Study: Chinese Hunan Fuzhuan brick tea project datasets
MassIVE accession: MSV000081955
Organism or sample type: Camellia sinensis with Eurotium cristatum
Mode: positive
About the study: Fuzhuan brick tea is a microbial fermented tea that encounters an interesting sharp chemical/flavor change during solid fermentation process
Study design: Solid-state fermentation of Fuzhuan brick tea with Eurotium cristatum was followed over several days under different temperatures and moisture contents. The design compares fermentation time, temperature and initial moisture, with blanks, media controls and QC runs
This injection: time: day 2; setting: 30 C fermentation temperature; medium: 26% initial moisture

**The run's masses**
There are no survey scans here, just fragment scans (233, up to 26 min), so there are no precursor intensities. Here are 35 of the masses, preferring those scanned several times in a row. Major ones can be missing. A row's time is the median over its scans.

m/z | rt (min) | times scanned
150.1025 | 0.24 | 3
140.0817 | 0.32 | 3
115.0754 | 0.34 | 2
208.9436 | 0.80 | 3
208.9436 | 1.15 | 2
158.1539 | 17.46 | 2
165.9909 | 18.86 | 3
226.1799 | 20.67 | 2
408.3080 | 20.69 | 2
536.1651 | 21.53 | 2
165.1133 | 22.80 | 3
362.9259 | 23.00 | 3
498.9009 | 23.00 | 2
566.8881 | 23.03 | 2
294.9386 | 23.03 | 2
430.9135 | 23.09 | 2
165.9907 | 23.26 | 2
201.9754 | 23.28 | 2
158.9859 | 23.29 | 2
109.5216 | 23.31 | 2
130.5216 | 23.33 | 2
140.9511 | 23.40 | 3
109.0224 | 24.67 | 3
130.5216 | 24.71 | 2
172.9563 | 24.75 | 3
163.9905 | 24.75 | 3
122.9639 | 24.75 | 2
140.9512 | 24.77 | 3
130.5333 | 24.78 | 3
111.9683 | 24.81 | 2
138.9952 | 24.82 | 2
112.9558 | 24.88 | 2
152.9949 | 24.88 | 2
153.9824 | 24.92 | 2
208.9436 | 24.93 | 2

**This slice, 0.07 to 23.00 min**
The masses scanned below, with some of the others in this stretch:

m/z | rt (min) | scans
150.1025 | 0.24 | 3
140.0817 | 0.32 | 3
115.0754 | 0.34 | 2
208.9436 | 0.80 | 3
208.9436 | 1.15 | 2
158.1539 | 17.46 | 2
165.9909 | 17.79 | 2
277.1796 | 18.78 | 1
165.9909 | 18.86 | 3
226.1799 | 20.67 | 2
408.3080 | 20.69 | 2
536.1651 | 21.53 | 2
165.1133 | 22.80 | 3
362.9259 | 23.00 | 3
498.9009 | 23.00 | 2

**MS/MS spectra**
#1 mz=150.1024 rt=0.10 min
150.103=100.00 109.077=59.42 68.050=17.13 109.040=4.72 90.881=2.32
Ion formula C8H12N3+; adduct and structure open. Confidence 0.93.
Peaks: 68.050: C4H6N+; 109.077: C6H9N2+; 150.103: C8H12N3+ precursor

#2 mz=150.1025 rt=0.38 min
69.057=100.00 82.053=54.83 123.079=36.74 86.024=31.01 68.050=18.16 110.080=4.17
Ion formula C8H12N3+; adduct and structure open. Confidence 0.99.
Peaks: 68.050: C4H6N+; 123.079: C6H9N3+•

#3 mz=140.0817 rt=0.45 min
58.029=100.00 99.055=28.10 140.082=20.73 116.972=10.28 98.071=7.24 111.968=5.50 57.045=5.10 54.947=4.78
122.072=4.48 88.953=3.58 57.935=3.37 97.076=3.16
Ion formula C6H10N3O+; adduct and structure open. Confidence 1.00.
Peaks: 57.045: C2H5N2+; 58.029: C2H4NO+; 98.071: C4H8N3+; 99.055: C4H7N2O+; 122.072: C6H8N3+; 140.082: C6H10N3O+ precursor

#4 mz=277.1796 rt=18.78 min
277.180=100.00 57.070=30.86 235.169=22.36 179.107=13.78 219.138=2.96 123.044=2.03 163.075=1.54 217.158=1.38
Ion formula C17H25O3+; adduct and structure open. Confidence 0.99.
Peaks: 57.070: C4H9+; 123.044: C7H7O2+; 163.075: C10H11O2+; 179.107: C11H15O2+; 217.158: C15H21O+; 219.138: C14H19O2+; 235.169: C15H23O2+; 277.180: C17H25O3+ precursor

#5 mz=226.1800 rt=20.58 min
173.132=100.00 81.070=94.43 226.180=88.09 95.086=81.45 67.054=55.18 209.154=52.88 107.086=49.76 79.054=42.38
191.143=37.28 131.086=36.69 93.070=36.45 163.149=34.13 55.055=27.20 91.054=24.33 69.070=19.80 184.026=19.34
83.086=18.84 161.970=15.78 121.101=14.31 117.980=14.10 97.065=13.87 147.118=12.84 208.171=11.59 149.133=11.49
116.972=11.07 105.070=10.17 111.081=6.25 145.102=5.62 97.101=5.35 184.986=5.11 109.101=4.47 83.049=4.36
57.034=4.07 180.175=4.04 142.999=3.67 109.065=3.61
Ion formula C13H24NO2+; adduct and structure open. Confidence 1.00.
Peaks: 55.055: C4H7+; 57.034: C3H5O+; 67.054: C5H7+; 69.070: C5H9+; 79.054: C6H7+; 81.070: C6H9+; 83.049: C5H7O+; 83.086: C6H11+; 91.054: C7H7+; 93.070: C7H9+; 95.086: C7H11+; 97.065: C6H9O+; 97.101: C7H13+; 105.070: C8H9+; 107.086: C8H11+; 109.101: C8H13+; 111.081: C7H11O+; 121.101: C9H13+; 131.086: C10H11+; 145.102: C11H13+; 147.118: C11H15+; 149.133: C11H17+; 163.149: C12H19+; 173.132: C13H17+; 180.175: C12H22N+; 191.143: C13H19O+; 209.154: C13H21O2+; 226.180: C13H24NO2+ precursor

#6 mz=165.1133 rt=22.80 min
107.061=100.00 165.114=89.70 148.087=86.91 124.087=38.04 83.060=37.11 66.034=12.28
Ion formula C8H13N4+; adduct and structure open. Confidence 1.00.
Peaks: 66.034: C4H4N+; 83.060: C4H7N2+; 107.061: C6H7N2+; 124.087: C6H10N3+; 148.087: C8H10N3+; 165.114: C8H13N4+ precursor

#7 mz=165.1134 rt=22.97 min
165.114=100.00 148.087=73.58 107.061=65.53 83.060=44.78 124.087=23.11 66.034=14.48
Ion formula C8H13N4+; adduct and structure open. Confidence 1.00.
Peaks: 66.034: C4H4N+; 83.060: C4H7N2+; 107.061: C6H7N2+; 124.087: C6H10N3+; 148.087: C8H10N3+; 165.114: C8H13N4+ precursor

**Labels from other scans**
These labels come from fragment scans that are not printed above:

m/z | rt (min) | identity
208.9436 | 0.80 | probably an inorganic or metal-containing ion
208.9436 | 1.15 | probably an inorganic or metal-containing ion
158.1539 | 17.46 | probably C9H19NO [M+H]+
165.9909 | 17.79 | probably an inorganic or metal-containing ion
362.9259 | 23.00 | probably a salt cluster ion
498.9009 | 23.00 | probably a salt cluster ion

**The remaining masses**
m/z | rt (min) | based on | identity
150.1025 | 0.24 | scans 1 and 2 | C8H12N3+
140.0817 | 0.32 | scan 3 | C6H10N3O+
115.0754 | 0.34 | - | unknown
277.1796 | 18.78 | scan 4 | C17H25O3+
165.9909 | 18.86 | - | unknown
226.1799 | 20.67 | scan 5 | C13H24NO2+
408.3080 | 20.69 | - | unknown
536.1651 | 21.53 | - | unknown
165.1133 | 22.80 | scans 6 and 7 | C8H13N4+